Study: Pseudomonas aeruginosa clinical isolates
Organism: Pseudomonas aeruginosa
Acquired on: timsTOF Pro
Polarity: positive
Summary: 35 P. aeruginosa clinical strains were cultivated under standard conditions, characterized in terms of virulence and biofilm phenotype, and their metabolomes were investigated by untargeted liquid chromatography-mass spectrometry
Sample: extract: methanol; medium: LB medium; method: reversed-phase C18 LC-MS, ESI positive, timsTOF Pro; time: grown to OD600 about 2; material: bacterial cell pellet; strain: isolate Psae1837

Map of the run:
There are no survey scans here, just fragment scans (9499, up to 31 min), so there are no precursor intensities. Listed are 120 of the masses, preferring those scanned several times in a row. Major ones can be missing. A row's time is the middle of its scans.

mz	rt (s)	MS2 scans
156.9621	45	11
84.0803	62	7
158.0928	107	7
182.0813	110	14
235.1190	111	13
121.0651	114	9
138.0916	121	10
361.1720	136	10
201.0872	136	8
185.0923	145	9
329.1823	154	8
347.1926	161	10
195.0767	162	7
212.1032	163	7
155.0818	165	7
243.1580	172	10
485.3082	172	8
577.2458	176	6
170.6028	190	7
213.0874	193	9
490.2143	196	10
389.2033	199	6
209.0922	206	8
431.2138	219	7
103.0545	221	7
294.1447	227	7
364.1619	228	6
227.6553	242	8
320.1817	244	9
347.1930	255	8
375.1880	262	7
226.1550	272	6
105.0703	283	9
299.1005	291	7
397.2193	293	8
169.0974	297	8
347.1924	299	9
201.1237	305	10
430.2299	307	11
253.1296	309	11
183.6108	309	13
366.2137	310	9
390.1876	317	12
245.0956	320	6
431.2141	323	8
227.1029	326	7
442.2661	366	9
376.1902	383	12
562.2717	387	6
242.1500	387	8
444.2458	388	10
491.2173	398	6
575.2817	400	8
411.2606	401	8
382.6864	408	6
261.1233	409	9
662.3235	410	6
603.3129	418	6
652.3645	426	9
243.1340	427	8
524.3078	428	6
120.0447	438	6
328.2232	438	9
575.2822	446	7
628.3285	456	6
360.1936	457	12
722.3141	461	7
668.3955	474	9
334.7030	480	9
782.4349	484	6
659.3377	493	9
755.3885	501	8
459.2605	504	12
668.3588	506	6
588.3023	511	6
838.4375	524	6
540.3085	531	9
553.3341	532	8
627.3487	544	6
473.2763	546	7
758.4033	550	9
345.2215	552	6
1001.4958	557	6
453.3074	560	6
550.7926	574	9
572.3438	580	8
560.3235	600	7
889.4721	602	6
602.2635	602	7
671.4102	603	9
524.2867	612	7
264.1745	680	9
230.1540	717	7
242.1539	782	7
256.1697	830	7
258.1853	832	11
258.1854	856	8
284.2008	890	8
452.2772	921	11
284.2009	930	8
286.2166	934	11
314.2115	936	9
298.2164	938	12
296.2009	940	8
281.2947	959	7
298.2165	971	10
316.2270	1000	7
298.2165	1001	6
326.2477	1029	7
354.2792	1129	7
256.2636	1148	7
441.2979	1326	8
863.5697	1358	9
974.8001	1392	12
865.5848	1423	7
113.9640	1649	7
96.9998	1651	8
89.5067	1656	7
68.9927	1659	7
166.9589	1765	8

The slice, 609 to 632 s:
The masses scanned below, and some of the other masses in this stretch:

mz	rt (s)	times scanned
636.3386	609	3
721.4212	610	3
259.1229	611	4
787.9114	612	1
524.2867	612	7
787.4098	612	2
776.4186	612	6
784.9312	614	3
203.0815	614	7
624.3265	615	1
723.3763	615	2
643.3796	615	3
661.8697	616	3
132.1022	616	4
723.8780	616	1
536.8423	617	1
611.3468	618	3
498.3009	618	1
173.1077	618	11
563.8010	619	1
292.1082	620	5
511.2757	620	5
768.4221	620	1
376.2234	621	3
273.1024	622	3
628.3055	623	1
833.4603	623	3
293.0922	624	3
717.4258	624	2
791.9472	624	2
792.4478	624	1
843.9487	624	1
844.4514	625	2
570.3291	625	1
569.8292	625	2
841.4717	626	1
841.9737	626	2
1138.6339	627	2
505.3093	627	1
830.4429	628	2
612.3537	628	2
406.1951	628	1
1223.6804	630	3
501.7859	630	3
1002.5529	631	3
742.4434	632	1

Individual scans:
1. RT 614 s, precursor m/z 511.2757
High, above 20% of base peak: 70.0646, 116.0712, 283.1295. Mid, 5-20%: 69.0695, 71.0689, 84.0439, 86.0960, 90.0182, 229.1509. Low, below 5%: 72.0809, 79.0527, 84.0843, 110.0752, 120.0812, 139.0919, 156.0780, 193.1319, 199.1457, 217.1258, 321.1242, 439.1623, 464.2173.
Ion C24H39N4O8+, likely [M+H]+ of C24H38N4O8; structure open. This scan alone may not settle the call. Estimated probability 0.88.
Annotated peaks: 283.1295 C13H19N2O5+; 120.0812 C8H10N+; 116.0712 C5H10NO2+; 90.0182 C2H4NO3+; 86.0960 C5H12N+; 84.0439 C4H6NO+; 72.0809 C4H10N+; 70.0646 C4H8N+; 69.0695 C5H9+

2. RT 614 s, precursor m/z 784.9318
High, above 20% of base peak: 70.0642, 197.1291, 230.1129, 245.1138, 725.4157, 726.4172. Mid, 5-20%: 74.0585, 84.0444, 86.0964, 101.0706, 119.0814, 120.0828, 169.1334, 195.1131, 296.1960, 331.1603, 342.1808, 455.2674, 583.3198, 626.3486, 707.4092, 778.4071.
By mass alone: 119.0814 C4H11N2O2+, 101.0706 C4H9N2O+, 86.0964 C5H12N+, 84.0444 C4H6NO+.

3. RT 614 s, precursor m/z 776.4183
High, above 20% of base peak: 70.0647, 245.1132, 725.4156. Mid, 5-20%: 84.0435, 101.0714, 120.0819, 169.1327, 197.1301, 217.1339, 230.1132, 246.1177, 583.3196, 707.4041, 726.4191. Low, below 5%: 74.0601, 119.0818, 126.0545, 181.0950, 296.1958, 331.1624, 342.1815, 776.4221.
Tentative composition C37H58N7O11+. Estimated probability 0.56.
Annotated peaks: 776.4221 precursor; 342.1815 C19H24N3O3+; 331.1624 C13H23N4O6+; 245.1132 C10H17N2O5+; 230.1132 C9H16N3O4+; 217.1339 C13H17N2O+; 120.0819 C8H10N+; 101.0714 C4H9N2O+; 74.0601 C3H8NO+; 70.0647 C4H8N+

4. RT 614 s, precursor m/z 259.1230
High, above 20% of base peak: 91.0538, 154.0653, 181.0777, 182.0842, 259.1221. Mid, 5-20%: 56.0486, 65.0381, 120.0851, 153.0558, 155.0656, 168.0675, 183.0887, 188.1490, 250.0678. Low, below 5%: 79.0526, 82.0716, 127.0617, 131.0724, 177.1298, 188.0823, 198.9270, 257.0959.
Tentative composition C18H15N2+. This scan alone may not settle the call. Estimated probability 0.77.
Ranked candidates for C18H14N2 [M+H]+: Marinoquinoline C, c1ccc(Cc2nc3ccccc3c3cc[nH]c23)cc1 (0.17); none of these (0.83)
Annotated peaks: 259.1221 precursor; 182.0842 C12H10N2+•; 154.0653 C11H8N+ loss of C7H7N; 91.0538 C7H7+ loss of C11H8N2; 65.0381 C5H5+ loss of C13H10N2; 56.0486 C3H6N+

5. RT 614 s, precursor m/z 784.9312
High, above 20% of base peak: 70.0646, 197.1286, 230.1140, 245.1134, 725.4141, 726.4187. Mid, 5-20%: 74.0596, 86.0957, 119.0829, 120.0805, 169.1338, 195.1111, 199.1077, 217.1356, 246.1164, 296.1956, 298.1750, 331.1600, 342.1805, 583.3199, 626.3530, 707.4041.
By mass alone: 169.1338 C9H17N2O+, 120.0805 C8H10N+, 74.0596 C3H8NO+, 70.0646 C4H8N+. Often a marker: 120.0805 (phenylalanine immonium), 70.0646 (proline immonium); isomers are possible.

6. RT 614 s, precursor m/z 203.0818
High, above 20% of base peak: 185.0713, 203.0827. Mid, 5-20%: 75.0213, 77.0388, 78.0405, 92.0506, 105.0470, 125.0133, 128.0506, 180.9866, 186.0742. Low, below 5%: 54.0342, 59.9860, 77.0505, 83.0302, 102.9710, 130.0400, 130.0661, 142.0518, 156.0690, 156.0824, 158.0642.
Likely Vasicinone, O=c1c2ccccc2nc2n1CCC2O (C11H10N2O2, [M+H]+). Estimated probability 0.83. Class: Diazanaphthalenes. This scan alone may not settle the call.
Ranked candidates for C11H10N2O2 [M+H]+: Vasicinone, O=c1c2ccccc2nc2n1CCC2O (0.83); none of these (0.17)
Annotated peaks: 203.0827 precursor; 185.0713 C11H9N2O+ loss of H2O; 128.0506 C9H6N+ loss of C2H5NO2; 92.0506 C6H6N+ loss of C5H5NO2; 77.0388 C6H5+ phenyl

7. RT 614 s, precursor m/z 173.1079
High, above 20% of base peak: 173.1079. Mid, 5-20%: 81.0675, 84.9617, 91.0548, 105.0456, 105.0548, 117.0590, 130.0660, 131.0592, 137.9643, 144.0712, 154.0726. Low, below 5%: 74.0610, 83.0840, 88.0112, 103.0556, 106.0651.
The ion is C11H13N2+. This scan alone may not settle the call.

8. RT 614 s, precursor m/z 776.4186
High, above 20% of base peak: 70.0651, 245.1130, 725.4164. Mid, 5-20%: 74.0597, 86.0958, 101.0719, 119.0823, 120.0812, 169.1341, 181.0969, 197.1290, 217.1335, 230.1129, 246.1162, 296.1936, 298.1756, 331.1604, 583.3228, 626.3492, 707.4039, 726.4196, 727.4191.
Tentative composition C37H58N7O11+. Estimated probability 0.56.
Annotated peaks: 626.3492 C28H48N7O9+ loss of C9H10O2; 298.1756 C14H24N3O4+; 296.1936 C10H26N5O5+; 245.1130 C10H17N2O5+; 217.1335 C13H17N2O+; 197.1290 C10H17N2O2+; 181.0969 C9H13N2O2+; 169.1341 C9H17N2O+; 120.0812 C8H10N+; 119.0823 C4H11N2O2+; 101.0719 C4H9N2O+; 86.0958 C5H12N+; 74.0597 C3H8NO+; 70.0651 C4H8N+

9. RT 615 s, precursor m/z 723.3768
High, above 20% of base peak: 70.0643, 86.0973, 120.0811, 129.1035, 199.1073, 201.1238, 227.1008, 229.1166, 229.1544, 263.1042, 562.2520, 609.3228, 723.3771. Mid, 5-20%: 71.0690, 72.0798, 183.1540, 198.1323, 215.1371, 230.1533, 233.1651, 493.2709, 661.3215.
By mass alone: 120.0811 C8H10N+, 86.0973 C5H12N+. Often a marker: 120.0811 (phenylalanine immonium), 86.0973 (leucine or isoleucine immonium); isomers are possible.

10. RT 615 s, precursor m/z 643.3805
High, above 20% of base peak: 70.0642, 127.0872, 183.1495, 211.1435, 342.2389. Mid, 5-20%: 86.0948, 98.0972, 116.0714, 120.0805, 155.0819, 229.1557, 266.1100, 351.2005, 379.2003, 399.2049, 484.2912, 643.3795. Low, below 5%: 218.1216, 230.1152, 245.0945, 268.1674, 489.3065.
Ion C33H51N6O7+, likely [M+H]+ of C33H50N6O7; structure open. Estimated probability 0.75.
Ranked candidates for C33H50N6O7 [M+H]+: CCC(C)C(NC(=O)C1CCCN1C(=O)C(Cc1ccccc1)NC(=O)C1CCCN1C(=O)CN)C(=O)NC(CC(C)C)C(=O)O (0.18); CCC(C)C(NC(=O)C(NC(=O)C1CCCN1C(=O)C(Cc1ccccc1)NC(=O)C1CCCN1C(=O)CN)C(C)CC)C(=O)O (0.12); none of these (0.70)
Annotated peaks: 643.3795 precursor; 489.3065 C26H41N4O5+ loss of C7H10N2O2; 484.2912 C26H38N5O4+ loss of C7H13NO3; 342.2389 C17H32N3O4+; 266.1100 C7H16N5O6+; 229.1557 C11H21N2O3+; 211.1435 C11H19N2O2+; 183.1495 C10H19N2O+; 155.0819 C7H11N2O2+; 127.0872 C6H11N2O+; 120.0805 C8H10N+; 116.0714 C5H10NO2+; 98.0972 C6H12N+; 70.0642 C4H8N+

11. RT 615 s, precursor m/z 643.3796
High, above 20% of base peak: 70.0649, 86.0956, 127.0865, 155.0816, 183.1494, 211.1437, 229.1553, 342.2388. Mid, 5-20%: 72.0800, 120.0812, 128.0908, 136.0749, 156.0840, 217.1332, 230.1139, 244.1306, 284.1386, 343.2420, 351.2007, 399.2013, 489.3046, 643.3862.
Ion C33H51N6O7+, likely [M+H]+ of C33H50N6O7; structure open. Estimated probability 0.95. Class: Polypeptides.
Ranked candidates for C33H50N6O7 [M+H]+: CCC(C)C(NC(=O)C(NC(=O)C1CCCN1C(=O)C(Cc1ccccc1)NC(=O)C1CCCN1C(=O)CN)C(C)CC)C(=O)O (0.20); CCC(C)C(NC(=O)C1CCCN1C(=O)C(Cc1ccccc1)NC(=O)C1CCCN1C(=O)CN)C(=O)NC(CC(C)C)C(=O)O (0.08); none of these (0.72)
Annotated peaks: 643.3862 precursor; 489.3046 C21H41N6O7+ loss of C12H10; 342.2388 C17H32N3O4+; 230.1139 C9H16N3O4+; 229.1553 C11H21N2O3+; 217.1332 C13H17N2O+; 211.1437 C11H19N2O2+; 183.1494 C10H19N2O+; 155.0816 C7H11N2O2+; 127.0865 C6H11N2O+; 120.0812 C8H10N+; 86.0956 C5H12N+; 72.0800 C4H10N+; 70.0649 C4H8N+

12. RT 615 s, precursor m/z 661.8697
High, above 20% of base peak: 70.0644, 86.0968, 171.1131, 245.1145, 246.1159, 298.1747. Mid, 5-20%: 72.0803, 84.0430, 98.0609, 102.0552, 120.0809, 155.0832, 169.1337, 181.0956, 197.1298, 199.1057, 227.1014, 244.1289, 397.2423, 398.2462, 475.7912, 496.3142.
By mass alone: 171.1131 C8H15N2O2+, 169.1337 C9H17N2O+, 120.0809 C8H10N+, 102.0552 C4H8NO2+, 98.0609 C5H8NO+, 86.0968 C5H12N+, 72.0803 C4H10N+. Often a marker: 86.0968 (leucine or isoleucine immonium); isomers are possible.

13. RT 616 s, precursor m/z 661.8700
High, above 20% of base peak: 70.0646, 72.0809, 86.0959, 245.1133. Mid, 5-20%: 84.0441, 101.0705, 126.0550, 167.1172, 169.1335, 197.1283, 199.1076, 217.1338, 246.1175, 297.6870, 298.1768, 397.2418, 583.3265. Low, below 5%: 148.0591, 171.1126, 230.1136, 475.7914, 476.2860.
By mass alone: 126.0550 C6H8NO2+, 101.0705 C4H9N2O+, 86.0959 C5H12N+, 84.0441 C4H6NO+, 72.0809 C4H10N+, 70.0646 C4H8N+. Often a marker: 86.0959 (leucine or isoleucine immonium), 70.0646 (proline immonium); isomers are possible.

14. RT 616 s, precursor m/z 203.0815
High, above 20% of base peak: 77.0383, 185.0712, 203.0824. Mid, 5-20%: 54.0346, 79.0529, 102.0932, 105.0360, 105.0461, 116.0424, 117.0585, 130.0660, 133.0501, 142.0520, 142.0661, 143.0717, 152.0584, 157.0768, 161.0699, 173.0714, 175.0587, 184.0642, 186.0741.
[M+H]+ of C11H10N2O2; best candidate, uncertain: Vasicinone, O=c1c2ccccc2nc2n1CCC2O. Estimated probability 0.61. Class: Diazanaphthalenes.
Ranked candidates for C11H10N2O2 [M+H]+: Vasicinone, O=c1c2ccccc2nc2n1CCC2O (0.61); none of these (0.39)
Annotated peaks: 203.0824 precursor; 185.0712 C11H9N2O+ loss of H2O; 184.0642 C11H8N2O+•; 173.0714 C10H9N2O+ loss of CH2O; 157.0768 C10H9N2+ loss of CH2O2; 142.0661 C10H8N+ loss of CH3NO2; 130.0660 C9H8N+ loss of C2H3NO2; 77.0383 C6H5+ loss of C5H6N2O2; 54.0346 C3H4N+ loss of C8H7NO2

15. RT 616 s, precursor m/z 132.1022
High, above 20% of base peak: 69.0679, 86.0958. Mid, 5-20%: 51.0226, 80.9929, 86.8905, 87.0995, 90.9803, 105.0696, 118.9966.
Ion C6H14NO2+, likely [M+H]+ of C6H13NO2; structure open. This scan alone may not settle the call. Estimated probability 0.92.
Ranked candidates for C6H13NO2 [M+H]+: Isoleucine, CCC(C)C(N)C(=O)O (0.26); Leucine, CC(C)CC(N)C(=O)O (0.07); Norleucine, CCCCC(N)C(=O)O (0.06); none of these (0.61)
Annotated peaks: 86.0958 C5H12N+ loss of CH2O2; 51.0226 C4H3+

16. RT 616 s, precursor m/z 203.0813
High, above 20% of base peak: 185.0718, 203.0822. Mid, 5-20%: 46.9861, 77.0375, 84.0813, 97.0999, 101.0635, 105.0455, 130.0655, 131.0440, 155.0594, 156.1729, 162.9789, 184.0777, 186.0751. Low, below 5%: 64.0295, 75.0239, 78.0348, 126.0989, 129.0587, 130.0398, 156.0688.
Likely Vasicinone, O=c1c2ccccc2nc2n1CCC2O (C11H10N2O2, [M+H]+). This scan alone may not settle the call. Estimated probability 0.83.
Ranked candidates for C11H10N2O2 [M+H]+: Vasicinone, O=c1c2ccccc2nc2n1CCC2O (0.83); none of these (0.17)
Annotated peaks: 203.0822 precursor; 185.0718 C11H9N2O+ loss of H2O; 130.0655 C9H8N+ loss of C2H3NO2; 105.0455 C6H5N2+ loss of C5H6O2

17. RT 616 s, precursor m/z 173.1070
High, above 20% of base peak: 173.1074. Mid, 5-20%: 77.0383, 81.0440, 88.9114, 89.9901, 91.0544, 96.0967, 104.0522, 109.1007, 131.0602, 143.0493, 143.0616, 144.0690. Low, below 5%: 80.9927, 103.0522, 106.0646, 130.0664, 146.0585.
The ion is C11H13N2+.

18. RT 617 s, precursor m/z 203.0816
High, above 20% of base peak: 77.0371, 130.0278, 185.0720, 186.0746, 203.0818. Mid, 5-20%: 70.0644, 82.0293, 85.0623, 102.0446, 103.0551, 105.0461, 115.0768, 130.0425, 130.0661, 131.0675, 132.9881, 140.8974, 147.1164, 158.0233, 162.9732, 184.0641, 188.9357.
[M+H]+ of C11H10N2O2; best candidate, uncertain: Vasicinone, O=c1c2ccccc2nc2n1CCC2O. Estimated probability 0.61.
Ranked candidates for C11H10N2O2 [M+H]+: Vasicinone, O=c1c2ccccc2nc2n1CCC2O (0.61); none of these (0.39)
Annotated peaks: 203.0818 precursor; 185.0720 C11H9N2O+ loss of H2O; 184.0641 C11H8N2O+•; 130.0661 C9H8N+ loss of C2H3NO2; 130.0425 C9H6O+•; 103.0551 C8H7+ loss of C3H4N2O2; 82.0293 C4H4NO+ loss of C7H7NO

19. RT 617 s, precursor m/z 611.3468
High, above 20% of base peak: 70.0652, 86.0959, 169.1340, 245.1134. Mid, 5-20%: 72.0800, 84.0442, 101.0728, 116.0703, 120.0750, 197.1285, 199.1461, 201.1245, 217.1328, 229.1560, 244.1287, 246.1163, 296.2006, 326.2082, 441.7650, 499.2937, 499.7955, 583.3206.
By mass alone: 169.1340 C9H17N2O+, 116.0703 C5H10NO2+, 86.0959 C5H12N+, 84.0442 C4H6NO+, 70.0652 C4H8N+. Often a marker: 86.0959 (leucine or isoleucine immonium), 70.0652 (proline immonium); isomers are possible.

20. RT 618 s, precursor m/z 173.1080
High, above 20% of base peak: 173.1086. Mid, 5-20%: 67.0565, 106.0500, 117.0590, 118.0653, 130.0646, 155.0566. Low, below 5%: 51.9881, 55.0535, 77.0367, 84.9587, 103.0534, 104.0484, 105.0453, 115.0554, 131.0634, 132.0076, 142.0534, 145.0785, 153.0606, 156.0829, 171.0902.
Tentative composition C11H13N2+. This scan alone may not settle the call.

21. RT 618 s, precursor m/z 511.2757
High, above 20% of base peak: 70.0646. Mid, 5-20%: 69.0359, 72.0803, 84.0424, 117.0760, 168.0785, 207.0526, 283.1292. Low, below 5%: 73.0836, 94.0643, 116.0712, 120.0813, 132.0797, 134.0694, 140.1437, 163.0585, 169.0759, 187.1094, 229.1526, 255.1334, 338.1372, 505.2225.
Ion C24H39N4O8+, likely [M+H]+ of C24H38N4O8; structure open. This scan alone may not settle the call. Estimated probability 0.88.
Annotated peaks: 283.1292 C13H19N2O5+; 169.0759 C11H9N2+; 120.0813 C8H10N+; 116.0712 C5H10NO2+; 94.0643 C6H8N+; 72.0803 C4H10N+; 70.0646 C4H8N+

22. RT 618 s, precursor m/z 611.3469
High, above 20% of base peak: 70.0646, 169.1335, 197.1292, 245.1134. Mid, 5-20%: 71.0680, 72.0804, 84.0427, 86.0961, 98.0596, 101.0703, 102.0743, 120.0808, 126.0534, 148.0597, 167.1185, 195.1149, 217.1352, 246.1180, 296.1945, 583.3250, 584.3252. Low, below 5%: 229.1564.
By mass alone: 167.1185 C9H15N2O+, 120.0808 C8H10N+, 86.0961 C5H12N+, 72.0804 C4H10N+, 70.0646 C4H8N+. Often a marker: 86.0961 (leucine or isoleucine immonium), 70.0646 (proline immonium); isomers are possible.

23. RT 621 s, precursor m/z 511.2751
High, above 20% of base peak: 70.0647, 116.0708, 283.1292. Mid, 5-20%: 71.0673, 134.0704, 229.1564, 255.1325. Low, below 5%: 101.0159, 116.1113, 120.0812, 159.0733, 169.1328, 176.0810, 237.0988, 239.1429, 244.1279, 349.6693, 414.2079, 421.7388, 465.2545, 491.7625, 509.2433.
Ion C24H39N4O8+, likely [M+H]+ of C24H38N4O8; structure open. Estimated probability 0.91.
Annotated peaks: 283.1292 C13H19N2O5+; 239.1429 C17H19O+; 169.1328 C9H17N2O+; 116.0708 C5H10NO2+; 70.0647 C4H8N+

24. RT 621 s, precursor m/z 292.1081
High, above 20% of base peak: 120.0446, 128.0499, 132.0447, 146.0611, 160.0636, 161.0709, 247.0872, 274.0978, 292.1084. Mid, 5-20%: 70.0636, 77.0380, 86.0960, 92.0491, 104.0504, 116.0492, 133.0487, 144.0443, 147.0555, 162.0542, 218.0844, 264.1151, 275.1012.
Ion C17H14N3O2+, likely [M+H]+ of C17H13N3O2; structure open. Estimated probability 0.97. Class: Diazanaphthalenes.
Ranked candidates for C17H13N3O2 [M+H]+: O=C1Nc2ccccc2C1Cc1nc2ccccc2c(=O)[nH]1 (in silico) (0.13); O=c1c2ccccc2nc2n1C1Nc3ccccc3C1(O)C2 (0.08); none of these (0.79)
Annotated peaks: 292.1084 precursor; 274.0978 C17H12N3O+ loss of H2O; 247.0872 C16H11N2O+ loss of CH3NO; 218.0844 C15H10N2+•; 162.0542 C9H8NO2+ loss of C8H6N2; 161.0709 C9H9N2O+ loss of C8H5NO; 160.0636 C9H8N2O+•; 147.0555 C8H7N2O+ loss of C9H7NO; 146.0611 C9H8NO+ loss of C8H6N2O; 144.0443 C9H6NO+ loss of C8H8N2O; 132.0447 C8H6NO+ loss of C9H8N2O; 128.0499 C9H6N+ loss of C8H8N2O2; 120.0446 C7H6NO+ loss of C10H8N2O; 116.0492 C8H6N+ loss of C9H8N2O2; 104.0504 C7H6N+ loss of C10H8N2O2; 92.0491 C6H6N+; 77.0380 C6H5+

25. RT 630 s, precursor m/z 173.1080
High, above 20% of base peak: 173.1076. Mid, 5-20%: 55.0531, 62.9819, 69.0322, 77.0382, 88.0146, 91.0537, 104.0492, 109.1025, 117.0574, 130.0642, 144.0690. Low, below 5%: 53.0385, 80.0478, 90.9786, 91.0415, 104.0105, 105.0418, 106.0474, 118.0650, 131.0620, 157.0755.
Tentative composition C11H13N2+. Estimated probability 0.81.
Annotated peaks: 173.1076 precursor; 157.0755 C10H9N2+ loss of CH4; 144.0690 C9H8N2+•; 118.0650 C8H8N+ loss of C3H5N; 117.0574 C8H7N+•; 104.0492 C7H6N+ loss of C4H7N; 91.0537 C7H7+ loss of C4H6N2; 91.0415 C6H5N+•; 77.0382 C6H5+ loss of C5H8N2; 53.0385 C4H5+ loss of C7H8N2

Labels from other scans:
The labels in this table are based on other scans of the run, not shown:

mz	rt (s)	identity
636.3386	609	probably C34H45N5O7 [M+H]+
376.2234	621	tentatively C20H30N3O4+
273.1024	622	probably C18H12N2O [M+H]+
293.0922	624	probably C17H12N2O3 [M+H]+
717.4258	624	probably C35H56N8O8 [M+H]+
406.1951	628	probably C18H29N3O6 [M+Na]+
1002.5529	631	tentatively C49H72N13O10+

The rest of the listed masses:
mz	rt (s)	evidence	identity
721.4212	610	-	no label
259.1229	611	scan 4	tentatively C18H15N2+
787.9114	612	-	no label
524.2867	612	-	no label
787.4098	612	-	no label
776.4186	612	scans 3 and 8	tentatively C37H58N7O11+
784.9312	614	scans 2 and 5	no label
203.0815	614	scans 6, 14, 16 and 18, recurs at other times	likely Vasicinone, C11H10N2O2 [M+H]+ (perhaps background, or a peak's tail)
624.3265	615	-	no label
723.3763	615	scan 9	no label
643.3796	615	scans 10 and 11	probably C33H50N6O7 [M+H]+
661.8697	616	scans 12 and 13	no label
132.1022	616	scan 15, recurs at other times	probably C6H13NO2 [M+H]+ (perhaps background, or a peak's tail)
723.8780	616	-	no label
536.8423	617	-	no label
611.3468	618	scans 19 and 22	no label
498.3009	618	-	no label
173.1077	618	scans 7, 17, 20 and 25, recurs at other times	probably C11H13N2+ (perhaps background, or a peak's tail)
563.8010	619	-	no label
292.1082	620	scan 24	probably C17H13N3O2 [M+H]+
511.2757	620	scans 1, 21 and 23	probably C24H38N4O8 [M+H]+
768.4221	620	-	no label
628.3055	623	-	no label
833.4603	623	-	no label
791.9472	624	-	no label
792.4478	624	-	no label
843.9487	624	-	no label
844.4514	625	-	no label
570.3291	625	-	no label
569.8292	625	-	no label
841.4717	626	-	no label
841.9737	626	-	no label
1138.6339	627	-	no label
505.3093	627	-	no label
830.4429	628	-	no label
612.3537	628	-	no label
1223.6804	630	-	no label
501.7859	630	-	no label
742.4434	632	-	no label